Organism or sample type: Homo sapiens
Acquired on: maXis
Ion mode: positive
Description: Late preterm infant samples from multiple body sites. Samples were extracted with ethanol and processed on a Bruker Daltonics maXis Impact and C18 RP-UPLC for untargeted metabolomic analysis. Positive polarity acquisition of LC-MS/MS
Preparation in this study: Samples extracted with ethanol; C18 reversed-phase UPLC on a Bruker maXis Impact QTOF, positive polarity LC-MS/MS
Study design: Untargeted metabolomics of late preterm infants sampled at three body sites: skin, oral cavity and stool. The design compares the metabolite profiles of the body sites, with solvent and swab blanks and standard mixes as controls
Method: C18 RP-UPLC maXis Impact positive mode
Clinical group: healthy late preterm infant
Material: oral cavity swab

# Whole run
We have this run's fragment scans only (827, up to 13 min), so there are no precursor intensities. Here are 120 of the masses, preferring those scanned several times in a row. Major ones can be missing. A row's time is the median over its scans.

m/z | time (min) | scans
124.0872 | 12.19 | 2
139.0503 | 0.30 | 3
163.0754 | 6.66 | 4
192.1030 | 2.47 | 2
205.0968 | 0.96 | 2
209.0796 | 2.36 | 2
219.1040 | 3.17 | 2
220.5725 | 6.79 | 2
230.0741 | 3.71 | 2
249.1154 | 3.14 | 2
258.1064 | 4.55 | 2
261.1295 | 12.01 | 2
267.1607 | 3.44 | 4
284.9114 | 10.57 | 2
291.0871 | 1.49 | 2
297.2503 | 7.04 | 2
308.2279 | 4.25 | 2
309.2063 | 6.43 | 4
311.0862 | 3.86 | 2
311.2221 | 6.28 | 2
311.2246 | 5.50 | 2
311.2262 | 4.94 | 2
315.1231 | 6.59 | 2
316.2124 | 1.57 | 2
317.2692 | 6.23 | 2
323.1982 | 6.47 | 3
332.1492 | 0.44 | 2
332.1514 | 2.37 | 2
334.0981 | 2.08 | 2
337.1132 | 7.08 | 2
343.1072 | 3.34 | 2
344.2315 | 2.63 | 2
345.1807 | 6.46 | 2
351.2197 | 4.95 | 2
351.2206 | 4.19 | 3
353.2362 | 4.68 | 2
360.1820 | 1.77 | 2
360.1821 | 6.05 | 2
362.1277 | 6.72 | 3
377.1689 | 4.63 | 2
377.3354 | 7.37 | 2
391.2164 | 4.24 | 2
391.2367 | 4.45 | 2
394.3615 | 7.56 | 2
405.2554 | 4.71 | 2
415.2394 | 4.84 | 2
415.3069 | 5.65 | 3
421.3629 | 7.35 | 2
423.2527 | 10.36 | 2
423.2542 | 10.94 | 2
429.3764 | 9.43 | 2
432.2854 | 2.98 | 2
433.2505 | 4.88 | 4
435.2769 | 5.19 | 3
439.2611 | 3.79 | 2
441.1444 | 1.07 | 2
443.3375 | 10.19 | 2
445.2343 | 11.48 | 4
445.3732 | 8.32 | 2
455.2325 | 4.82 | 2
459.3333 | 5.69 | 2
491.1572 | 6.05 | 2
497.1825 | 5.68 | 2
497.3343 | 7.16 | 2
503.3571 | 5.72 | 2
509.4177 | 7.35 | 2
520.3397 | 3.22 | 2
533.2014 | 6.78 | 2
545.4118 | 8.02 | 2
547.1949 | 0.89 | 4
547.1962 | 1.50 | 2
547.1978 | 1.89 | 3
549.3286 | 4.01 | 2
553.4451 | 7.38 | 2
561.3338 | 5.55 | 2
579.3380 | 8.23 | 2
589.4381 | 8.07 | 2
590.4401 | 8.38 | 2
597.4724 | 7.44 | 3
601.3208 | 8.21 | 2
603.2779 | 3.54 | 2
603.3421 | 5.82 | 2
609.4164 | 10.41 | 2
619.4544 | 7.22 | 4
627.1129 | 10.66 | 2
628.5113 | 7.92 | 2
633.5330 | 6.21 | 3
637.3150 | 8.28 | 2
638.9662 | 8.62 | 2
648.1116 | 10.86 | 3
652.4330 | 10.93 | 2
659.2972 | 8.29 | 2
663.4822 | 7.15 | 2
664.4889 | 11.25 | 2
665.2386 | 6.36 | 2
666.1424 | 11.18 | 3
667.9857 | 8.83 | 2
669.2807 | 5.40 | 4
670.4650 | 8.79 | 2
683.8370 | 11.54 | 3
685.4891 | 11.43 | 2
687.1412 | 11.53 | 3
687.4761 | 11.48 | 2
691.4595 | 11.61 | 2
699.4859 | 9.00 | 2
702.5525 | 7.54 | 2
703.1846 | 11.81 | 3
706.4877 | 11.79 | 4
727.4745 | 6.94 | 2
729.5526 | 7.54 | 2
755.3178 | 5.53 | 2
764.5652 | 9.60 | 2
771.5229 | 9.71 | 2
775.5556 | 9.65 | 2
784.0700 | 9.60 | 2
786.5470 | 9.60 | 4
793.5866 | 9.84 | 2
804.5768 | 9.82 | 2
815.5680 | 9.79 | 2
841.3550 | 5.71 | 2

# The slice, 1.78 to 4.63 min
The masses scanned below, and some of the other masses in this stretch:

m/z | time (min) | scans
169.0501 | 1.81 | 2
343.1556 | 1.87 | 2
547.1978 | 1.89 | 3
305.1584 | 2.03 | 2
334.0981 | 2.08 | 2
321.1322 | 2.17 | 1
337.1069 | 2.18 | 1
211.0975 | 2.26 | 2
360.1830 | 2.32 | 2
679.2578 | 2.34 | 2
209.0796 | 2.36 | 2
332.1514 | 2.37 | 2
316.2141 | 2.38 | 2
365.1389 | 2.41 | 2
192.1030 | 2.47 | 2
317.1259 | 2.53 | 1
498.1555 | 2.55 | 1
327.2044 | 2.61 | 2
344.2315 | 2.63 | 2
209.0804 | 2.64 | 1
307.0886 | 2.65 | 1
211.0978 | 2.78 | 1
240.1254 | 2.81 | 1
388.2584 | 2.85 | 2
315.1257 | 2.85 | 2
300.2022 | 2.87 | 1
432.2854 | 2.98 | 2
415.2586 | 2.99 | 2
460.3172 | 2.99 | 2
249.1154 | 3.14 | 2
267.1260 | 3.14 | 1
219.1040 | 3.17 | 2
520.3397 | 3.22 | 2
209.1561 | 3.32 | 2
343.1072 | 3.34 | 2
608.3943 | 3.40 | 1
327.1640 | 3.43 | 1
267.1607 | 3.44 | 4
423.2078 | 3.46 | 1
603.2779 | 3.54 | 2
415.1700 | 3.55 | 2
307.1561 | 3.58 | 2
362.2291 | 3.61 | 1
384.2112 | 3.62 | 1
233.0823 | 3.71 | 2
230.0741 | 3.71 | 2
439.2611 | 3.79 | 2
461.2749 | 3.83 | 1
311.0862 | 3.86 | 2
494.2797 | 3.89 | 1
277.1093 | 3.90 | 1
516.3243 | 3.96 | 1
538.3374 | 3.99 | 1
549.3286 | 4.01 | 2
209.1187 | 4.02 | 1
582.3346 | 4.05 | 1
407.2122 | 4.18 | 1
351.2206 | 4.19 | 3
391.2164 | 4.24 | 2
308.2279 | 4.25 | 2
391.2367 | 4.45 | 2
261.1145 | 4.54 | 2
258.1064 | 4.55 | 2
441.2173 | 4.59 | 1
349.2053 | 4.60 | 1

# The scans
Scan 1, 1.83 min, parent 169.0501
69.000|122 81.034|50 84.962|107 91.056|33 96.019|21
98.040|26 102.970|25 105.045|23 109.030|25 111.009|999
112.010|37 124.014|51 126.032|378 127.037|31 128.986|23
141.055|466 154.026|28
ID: [M+H]+ of C8H8O4; best candidate, uncertain: 2,6-Dimethoxyquinone, COC1=CC(=O)C=C(OC)C1=O. Class: Organooxygen compounds.
Annotated peaks:
- m/z 81.034 C5H5O+ (C3H4O3 lost)
- m/z 111.009 C5H3O3+ (C3H6O lost)
- m/z 141.055 C7H9O3+ (CO lost)
Possible structures for C8H8O4 [M+H]+ (probability):
- 2,6-Dimethoxyquinone, COC1=CC(=O)C=C(OC)C1=O (60%)
- 2,5-Dimethoxy-1,4-benzoquinone, COC1=CC(=O)C(OC)=CC1=O (14%)
- 4,5-dimethoxycyclohexa-3,5-diene-1,2-dione, COC1=CC(=O)C(=O)C=C1OC (5%)
- 3,5-dimethoxycyclohexa-3,5-diene-1,2-dione, COC1=CC(=O)C(=O)C(OC)=C1 (4%)
- other (17%)

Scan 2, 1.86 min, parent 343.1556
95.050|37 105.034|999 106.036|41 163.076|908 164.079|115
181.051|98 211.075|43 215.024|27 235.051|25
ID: [M+H]+ of C20H22O5; best candidate, uncertain: Di(propylene glycol) dibenzoate, CC(COCC(C)OC(=O)c1ccccc1)OC(=O)c1ccccc1.
Annotated peaks:
- m/z 105.034 C7H5O+
- m/z 163.076 C10H11O2+ (C10H12O3 lost)
- m/z 181.051 C9H9O4+ (C11H14O lost)
- m/z 211.075 C14H11O2+ (C6H12O3 lost)
Possible structures for C20H22O5 [M+H]+ (probability):
- Di(propylene glycol) dibenzoate, CC(COCC(C)OC(=O)c1ccccc1)OC(=O)c1ccccc1 (60%)
- 2-(2-benzoyloxypropoxy)propyl benzoate, CC(COC(=O)c1ccccc1)OCC(C)OC(=O)c1ccccc1 (11%)
- 3-(3-benzoyloxypropoxy)propyl benzoate, O=C(OCCCOCCCOC(=O)c1ccccc1)c1ccccc1 (10%)
- 2-(1-benzoyloxypropan-2-yloxy)propyl benzoate, CC(COC(=O)c1ccccc1)OC(C)COC(=O)c1ccccc1 (9%)
- other (10%)

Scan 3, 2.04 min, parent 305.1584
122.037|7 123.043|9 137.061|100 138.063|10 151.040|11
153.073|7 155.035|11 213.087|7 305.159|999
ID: [M+Na]+ of C12H26O7, probably Hexaethylene glycol, OCCOCCOCCOCCOCCOCCO. This ion alone may not settle the call.
Annotated peaks:
- m/z 137.061 C8H9O2+
- m/z 305.159 precursor

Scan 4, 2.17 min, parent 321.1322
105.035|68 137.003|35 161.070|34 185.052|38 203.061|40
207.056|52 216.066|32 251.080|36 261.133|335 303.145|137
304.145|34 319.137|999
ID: Ion formula probably C12H26KO7+. This ion alone may not settle the call. Much of the strong signal is not assigned to this ion.

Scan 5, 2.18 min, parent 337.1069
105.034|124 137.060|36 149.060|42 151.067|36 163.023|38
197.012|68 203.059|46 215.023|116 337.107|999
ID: Ion formula probably C18H18NaO5+. This scan alone may not settle the call.

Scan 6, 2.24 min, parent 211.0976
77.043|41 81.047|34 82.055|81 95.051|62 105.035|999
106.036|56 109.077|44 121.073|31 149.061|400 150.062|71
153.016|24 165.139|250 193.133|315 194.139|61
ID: [M+H]+ of C11H14O4; best candidate, uncertain: 2-(2-Hydroxyethoxy)ethyl benzoate, O=C(OCCOCCO)c1ccccc1. This scan alone may not settle the call.
Annotated peaks:
- m/z 95.051 C6H7O+ (C5H8O3 lost)
- m/z 105.035 C7H5O+ (C4H10O3 lost)
- m/z 149.061 C9H9O2+ (C2H6O2 lost)
Possible structures for C11H14O4 [M+H]+ (probability):
- 2-(2-Hydroxyethoxy)ethyl benzoate, O=C(OCCOCCO)c1ccccc1 (53%)
- other (47%)

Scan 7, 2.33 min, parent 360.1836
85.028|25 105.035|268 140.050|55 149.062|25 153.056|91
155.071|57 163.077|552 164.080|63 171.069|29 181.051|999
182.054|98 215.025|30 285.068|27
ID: [M+NH4]+ of C20H22O5; best candidate, uncertain: Di(propylene glycol) dibenzoate, CC(COCC(C)OC(=O)c1ccccc1)OC(=O)c1ccccc1. This scan alone may not settle the call.
Annotated peaks:
- m/z 105.035 C7H5O+
- m/z 153.056 C8H9O3+
- m/z 155.071 C8H11O3+
- m/z 163.077 C10H11O2+ (C10H15NO3 lost)
- m/z 181.051 C9H9O4+ (C11H17NO lost)
Possible structures for C20H22O5 [M+NH4]+ (probability):
- Di(propylene glycol) dibenzoate, CC(COCC(C)OC(=O)c1ccccc1)OC(=O)c1ccccc1 (56%)
- 3-(3-benzoyloxypropoxy)propyl benzoate, O=C(OCCCOCCCOC(=O)c1ccccc1)c1ccccc1 (9%)
- 2-(2-benzoyloxypropoxy)propyl benzoate, CC(COC(=O)c1ccccc1)OCC(C)OC(=O)c1ccccc1 (9%)
- other (26%)

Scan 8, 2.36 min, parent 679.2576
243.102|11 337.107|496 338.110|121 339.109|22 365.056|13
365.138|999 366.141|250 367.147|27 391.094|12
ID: Candidate ion formulas, none certain: C33H43O15+, score 0.28.

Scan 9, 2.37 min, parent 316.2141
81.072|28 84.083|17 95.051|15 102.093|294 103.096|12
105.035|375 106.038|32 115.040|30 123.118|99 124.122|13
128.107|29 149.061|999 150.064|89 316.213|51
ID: Likely formula C16H29NO5 ([M+H]+, ion C16H30NO5+). This scan alone may not settle the call.
Annotated peaks:
- m/z 102.093 C5H12NO+
- m/z 105.035 C7H5O+
- m/z 123.118 C9H15+ (C7H15NO5 lost)
- m/z 149.061 C9H9O2+
- m/z 316.213 precursor
Possible structures for C16H29NO5 [M+H]+ (probability):
- COC(=O)CCC(=O)OCCN1C(C)(C)CC(O)CC1(C)C (9%)
- CC1(C)CC(OC(=O)CCCC(=O)O)CC(C)(C)N1CCO (in silico) (3%)
- other (88%)

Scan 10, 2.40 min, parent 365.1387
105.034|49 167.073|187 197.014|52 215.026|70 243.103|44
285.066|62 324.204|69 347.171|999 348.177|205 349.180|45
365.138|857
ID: Ion formula probably C20H22NaO5+. This ion alone may not settle the call.

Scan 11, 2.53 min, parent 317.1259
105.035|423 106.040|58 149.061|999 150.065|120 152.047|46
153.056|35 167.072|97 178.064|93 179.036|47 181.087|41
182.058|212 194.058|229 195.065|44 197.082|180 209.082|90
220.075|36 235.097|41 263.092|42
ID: [M+H]+ of C18H18O5, probably Diethylene glycol dibenzoate, O=C(OCCOCCOC(=O)c1ccccc1)c1ccccc1. The selected precursor is its M+2 isotope peak.

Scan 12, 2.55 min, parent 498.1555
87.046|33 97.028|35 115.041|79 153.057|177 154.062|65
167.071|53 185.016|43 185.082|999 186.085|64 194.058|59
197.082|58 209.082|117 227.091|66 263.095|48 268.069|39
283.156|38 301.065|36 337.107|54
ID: Ion formula probably C19H29N3NaO9S+. This ion alone may not settle the call.
Annotated peaks:
- m/z 115.041 C5H7O3+
- m/z 167.071 C9H11O3+
- m/z 185.082 C9H13O4+
- m/z 197.082 C10H13O4+
- m/z 209.082 C11H13O4+

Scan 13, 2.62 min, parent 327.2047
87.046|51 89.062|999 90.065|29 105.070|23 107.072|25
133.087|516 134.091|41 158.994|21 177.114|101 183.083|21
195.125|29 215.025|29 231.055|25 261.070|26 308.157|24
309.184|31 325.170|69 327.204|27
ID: [M+H]+ of C14H30O8, probably heptaethylene glycol, OCCOCCOCCOCCOCCOCCOCCO. This scan alone may not settle the call.
Annotated peaks:
- m/z 87.046 C4H7O2+
- m/z 89.062 C4H9O2+ (piece *CCOCCO)
- m/z 133.087 C6H13O3+ (piece *CCOCCOCCO)
- m/z 177.114 C8H17O4+ (piece *CCOCCOCCOCCO)
- m/z 327.204 precursor
Possible structures for C14H30O8 [M+H]+ (probability):
- heptaethylene glycol, OCCOCCOCCOCCOCCOCCOCCO (85%)
- other (15%)

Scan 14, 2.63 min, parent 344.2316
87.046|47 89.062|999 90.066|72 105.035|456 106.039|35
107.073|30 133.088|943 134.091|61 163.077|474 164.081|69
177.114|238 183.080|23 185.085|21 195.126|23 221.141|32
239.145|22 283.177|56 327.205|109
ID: Appears at about the same time as scan 13, and together they fit one molecule, C14H30O8, as [M+H]+ there and [M+NH4]+ here. That would make the ion C14H34NO8+.
Annotated peaks:
- m/z 87.046 C4H7O2+
- m/z 105.035 C7H5O+
- m/z 133.088 C6H13O3+
- m/z 163.077 C10H11O2+
- m/z 177.114 C8H17O4+
- m/z 283.177 C12H27O7+ (C2H7NO lost)
- m/z 327.205 C14H31O8+ (NH3 lost)

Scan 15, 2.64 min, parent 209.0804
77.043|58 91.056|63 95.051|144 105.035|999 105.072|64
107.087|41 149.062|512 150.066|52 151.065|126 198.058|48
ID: Likely formula C11H12O4 ([M+H]+, ion C11H13O4+).
Annotated peaks:
- m/z 95.051 C6H7O+ (C5H6O3 lost)
- m/z 105.035 C7H5O+ (C4H8O3 lost)
- m/z 107.087 C8H11+ (C3H2O4 lost)
- m/z 149.062 C9H9O2+ (C2H4O2 lost)

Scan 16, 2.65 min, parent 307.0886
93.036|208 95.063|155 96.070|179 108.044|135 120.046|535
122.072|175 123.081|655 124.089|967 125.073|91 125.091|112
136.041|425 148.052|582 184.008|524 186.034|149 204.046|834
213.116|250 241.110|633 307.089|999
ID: [M+H]+ of C13H14N4O3S, probably Cc1cc(C)nc(NS(=O)(=O)c2ccc(NC=O)cc2)n1.
Annotated peaks:
- m/z 93.036 C3H9OS+
- m/z 108.044 C6H6NO+ (C7H9N3O2S lost)
- m/z 120.046 C7H6NO+ (piece *c1ccc(NC=O)cc1)
- m/z 122.072 C6H8N3+ (piece *Nc1nc(C)cc(C)n1)
- m/z 123.081 C8H11O+ (C5H4N4O2S lost)
- m/z 125.073 C6H9N2O+ (C7H6N2O2S lost)
- m/z 184.008 C7H6NO3S+ (piece *S(=O)(=O)c1ccc(NC=O)cc1)
- m/z 186.034 C6H8N3O2S+ (piece *S(=O)(=O)Nc1nc(C)cc(C)n1)
- m/z 213.116 C12H13N4+ (CH2O3S lost)
- m/z 241.110 C13H13N4O+ (H2O2S lost)
- m/z 307.089 precursor
Possible structures for C13H14N4O3S [M+H]+ (probability):
- Cc1cc(C)nc(NS(=O)(=O)c2ccc(NC=O)cc2)n1 (72%)
- other (28%)

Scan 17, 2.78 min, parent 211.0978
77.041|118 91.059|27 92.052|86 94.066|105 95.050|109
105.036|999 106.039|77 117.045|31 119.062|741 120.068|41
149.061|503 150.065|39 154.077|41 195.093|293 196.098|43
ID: Ion formula C11H15O4+; adduct and structure open. This scan alone may not settle the call. Much of the strong signal is not assigned to this ion.

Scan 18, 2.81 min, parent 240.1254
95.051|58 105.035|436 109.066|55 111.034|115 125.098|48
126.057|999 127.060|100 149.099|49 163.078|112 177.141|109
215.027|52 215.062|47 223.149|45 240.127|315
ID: Ion formula probably C12H18NO4+. This scan alone may not settle the call.
Annotated peaks:
- m/z 95.051 C6H7O+ (C6H11NO3 lost)
- m/z 105.035 C7H5O+ (C5H13NO3 lost)
- m/z 109.066 C7H9O+ (C5H9NO3 lost)
- m/z 126.057 C6H8NO2+ (C6H10O2 lost)
Possible structures for C12H17NO4 [M+H]+ (probability):
- 6-(3-hydroxy-2-methyl-4-oxo-1-pyridinyl)hexanoic acid, Cc1c(O)c(=O)ccn1CCCCCC(=O)O (15%)
- other (85%)

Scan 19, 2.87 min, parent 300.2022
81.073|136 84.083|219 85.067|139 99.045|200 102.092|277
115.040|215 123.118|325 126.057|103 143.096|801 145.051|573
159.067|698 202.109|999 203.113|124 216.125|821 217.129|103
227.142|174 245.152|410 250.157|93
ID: Fragments with one fitting formula: 126.057 C6H8NO2+, 123.118 C9H15+, 85.067 C5H9O+, 84.083 C5H10N+. Commonly read as 84.083 (lysine or pipecolate immonium), though other structures fit.

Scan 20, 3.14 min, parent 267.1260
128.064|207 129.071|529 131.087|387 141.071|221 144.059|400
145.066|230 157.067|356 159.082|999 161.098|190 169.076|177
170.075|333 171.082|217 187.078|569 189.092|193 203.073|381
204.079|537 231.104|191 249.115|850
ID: Ion formula C14H19O5+; adduct and structure open. This ion alone may not settle the call.
Annotated peaks:
- m/z 129.071 C10H9+ (C4H10O5 lost)
- m/z 131.087 C10H11+ (C4H8O5 lost)
- m/z 141.071 C11H9+
- m/z 145.066 C10H9O+ (C4H10O4 lost)
- m/z 157.067 C11H9O+
- m/z 159.082 C11H11O+ (C3H8O4 lost)
- m/z 171.082 C12H11O+
- m/z 187.078 C12H11O2+
- m/z 189.092 C12H13O2+ (C2H6O3 lost)
- m/z 203.073 C12H11O3+
- m/z 231.104 C14H15O3+ (2 H2O lost)
- m/z 249.115 C14H17O4+ (H2O lost)

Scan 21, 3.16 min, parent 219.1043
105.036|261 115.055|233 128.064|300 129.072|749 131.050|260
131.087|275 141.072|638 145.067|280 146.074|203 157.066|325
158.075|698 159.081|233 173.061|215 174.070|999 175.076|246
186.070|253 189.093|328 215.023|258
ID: Ion formula C13H15O3+; adduct and structure open.
Annotated peaks:
- m/z 115.055 C9H7+ (C4H8O3 lost)
- m/z 129.072 C10H9+ (C3H6O3 lost)
- m/z 131.050 C9H7O+ (C4H8O2 lost)
- m/z 131.087 C10H11+ (C3H4O3 lost)
- m/z 141.072 C11H9+ (C2H6O3 lost)
- m/z 157.066 C11H9O+ (C2H6O2 lost)
- m/z 173.061 C11H9O2+ (C2H6O lost)
- m/z 189.093 C12H13O2+ (CH2O lost)

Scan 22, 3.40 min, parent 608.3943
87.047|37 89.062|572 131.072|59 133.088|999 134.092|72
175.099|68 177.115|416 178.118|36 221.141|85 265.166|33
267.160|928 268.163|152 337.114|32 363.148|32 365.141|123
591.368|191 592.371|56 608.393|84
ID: Ion formula C26H58NO14+; adduct and structure open.
Annotated peaks:
- m/z 131.072 C6H11O3+
- m/z 267.160 C15H23O4+
- m/z 608.393 precursor

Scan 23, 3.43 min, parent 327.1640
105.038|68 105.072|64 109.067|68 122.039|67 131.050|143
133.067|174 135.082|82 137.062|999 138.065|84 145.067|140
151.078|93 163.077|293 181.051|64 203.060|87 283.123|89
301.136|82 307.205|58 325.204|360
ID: Ion formula C20H23O4+; adduct and structure open.
Annotated peaks:
- m/z 131.050 C9H7O+ (C11H16O3 lost)
- m/z 133.067 C9H9O+ (C11H14O3 lost)
- m/z 135.082 C9H11O+ (C11H12O3 lost)
- m/z 137.062 C8H9O2+ (C12H14O2 lost)
- m/z 145.067 C10H9O+ (C10H14O3 lost)
- m/z 163.077 C10H11O2+ (C10H12O2 lost)
- m/z 181.051 C9H9O4+ (C11H14 lost)
Possible structures (probability):
- Secoisolariciresinol, COc1cc(CC(CO)C(CO)Cc2ccc(O)c(OC)c2)ccc1O as [M+H-2H2O]+ (26%)
- CC=Cc1cc(OC)c2c(c1)C(C)C(c1ccc(O)c(OC)c1)O2 as [M+H]+ (4%)
- other (70%)

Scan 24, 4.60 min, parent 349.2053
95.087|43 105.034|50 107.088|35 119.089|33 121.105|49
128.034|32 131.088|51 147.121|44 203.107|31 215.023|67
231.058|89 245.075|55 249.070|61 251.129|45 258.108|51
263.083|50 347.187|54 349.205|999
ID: Ion formula probably C20H29O5+. This scan alone may not settle the call.

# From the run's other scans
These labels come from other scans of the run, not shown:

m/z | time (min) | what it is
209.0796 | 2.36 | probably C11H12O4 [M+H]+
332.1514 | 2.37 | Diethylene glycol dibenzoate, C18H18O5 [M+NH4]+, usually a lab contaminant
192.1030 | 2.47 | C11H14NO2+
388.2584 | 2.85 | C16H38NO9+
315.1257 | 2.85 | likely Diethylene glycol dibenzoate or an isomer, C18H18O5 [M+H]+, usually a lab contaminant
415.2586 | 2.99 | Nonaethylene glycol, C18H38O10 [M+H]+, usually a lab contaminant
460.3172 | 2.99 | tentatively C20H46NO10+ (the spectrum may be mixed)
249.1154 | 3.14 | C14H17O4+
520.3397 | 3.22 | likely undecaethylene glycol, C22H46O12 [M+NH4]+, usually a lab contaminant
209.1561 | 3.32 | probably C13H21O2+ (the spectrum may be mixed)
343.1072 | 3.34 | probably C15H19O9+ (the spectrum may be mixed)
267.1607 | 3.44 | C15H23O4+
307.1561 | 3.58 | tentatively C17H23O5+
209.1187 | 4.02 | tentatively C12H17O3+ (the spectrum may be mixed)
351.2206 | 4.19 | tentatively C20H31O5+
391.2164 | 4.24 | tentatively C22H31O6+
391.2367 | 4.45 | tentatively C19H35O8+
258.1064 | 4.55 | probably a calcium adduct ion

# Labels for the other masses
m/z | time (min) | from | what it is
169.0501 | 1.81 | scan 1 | tentatively 2,6-Dimethoxyquinone, C8H8O4 [M+H]+
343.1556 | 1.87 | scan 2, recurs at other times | tentatively Di(propylene glycol) dibenzoate, C20H22O5 [M+H]+, usually a lab contaminant (perhaps background, or a peak's tail)
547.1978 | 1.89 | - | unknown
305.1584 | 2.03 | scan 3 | likely Hexaethylene glycol, C12H26O7 [M+Na]+, usually a lab contaminant
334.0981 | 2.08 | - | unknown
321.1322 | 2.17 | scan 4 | tentatively C12H26KO7+ (the spectrum may be mixed)
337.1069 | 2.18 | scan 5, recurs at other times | tentatively C18H18NaO5+ (perhaps background, or a peak's tail)
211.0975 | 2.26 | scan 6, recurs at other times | tentatively 2-(2-Hydroxyethoxy)ethyl benzoate, C11H14O4 [M+H]+, usually a lab contaminant (perhaps background, or a peak's tail)
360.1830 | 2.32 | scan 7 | tentatively Di(propylene glycol) dibenzoate, C20H22O5 [M+NH4]+, usually a lab contaminant
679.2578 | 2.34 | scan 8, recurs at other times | unknown (perhaps background, or a peak's tail)
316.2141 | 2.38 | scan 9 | probably C16H29NO5 [M+H]+
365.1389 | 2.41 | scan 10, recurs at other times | tentatively C20H22NaO5+ (perhaps background, or a peak's tail)
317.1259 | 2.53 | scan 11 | perhaps an isotope peak of C18H19O5+
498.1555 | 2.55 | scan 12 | tentatively C19H29N3NaO9S+
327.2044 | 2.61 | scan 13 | likely heptaethylene glycol, C14H30O8 [M+H]+, usually a lab contaminant
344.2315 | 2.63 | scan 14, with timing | probably [M+NH4]+ of the molecule that gives 327.2044 (likely heptaethylene glycol), usually a lab contaminant
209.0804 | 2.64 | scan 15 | probably C11H12O4 [M+H]+
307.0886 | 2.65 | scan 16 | likely Cc1cc(C)nc(NS(=O)(=O)c2ccc(NC=O)cc2)n1, C13H14N4O3S [M+H]+
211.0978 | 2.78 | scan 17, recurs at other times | probably C11H15O4+ (the spectrum may be mixed) (perhaps background, or a peak's tail)
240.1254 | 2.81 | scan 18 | tentatively C12H18NO4+
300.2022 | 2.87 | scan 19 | unknown
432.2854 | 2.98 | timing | probably [M+NH4]+ of the molecule that gives 415.2586 (Nonaethylene glycol), usually a lab contaminant
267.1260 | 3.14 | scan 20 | probably C14H19O5+
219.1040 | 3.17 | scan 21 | C13H15O3+
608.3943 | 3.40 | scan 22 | C26H58NO14+
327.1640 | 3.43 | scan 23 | C20H23O4+
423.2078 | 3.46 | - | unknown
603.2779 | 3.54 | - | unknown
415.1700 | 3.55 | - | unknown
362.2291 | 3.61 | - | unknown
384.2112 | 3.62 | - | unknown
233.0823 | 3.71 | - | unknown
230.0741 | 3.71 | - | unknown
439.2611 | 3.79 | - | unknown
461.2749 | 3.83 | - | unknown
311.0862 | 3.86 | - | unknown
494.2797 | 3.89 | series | likely an ethoxylated polymer, in a series 44.026 Da apart in neutral mass
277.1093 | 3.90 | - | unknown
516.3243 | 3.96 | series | likely an ethoxylated polymer, in a series 44.026 Da apart in neutral mass
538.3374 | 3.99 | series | likely an ethoxylated polymer, in a series 44.026 Da apart in neutral mass
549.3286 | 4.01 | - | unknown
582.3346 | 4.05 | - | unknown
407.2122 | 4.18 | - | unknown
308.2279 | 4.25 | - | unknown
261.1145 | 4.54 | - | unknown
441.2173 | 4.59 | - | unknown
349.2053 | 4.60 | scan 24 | tentatively C20H29O5+

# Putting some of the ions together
- At 2.61 min, 2 masses probably come from one molecule, likely heptaethylene glycol (C14H30O8), usually a lab contaminant: 327.2044 [M+H]+ and 344.2315 [M+NH4]+.
- At 2.99 min, 2 masses probably come from one molecule, Nonaethylene glycol (C18H38O10), usually a lab contaminant: 415.2586 [M+H]+ and 432.2854 [M+NH4]+.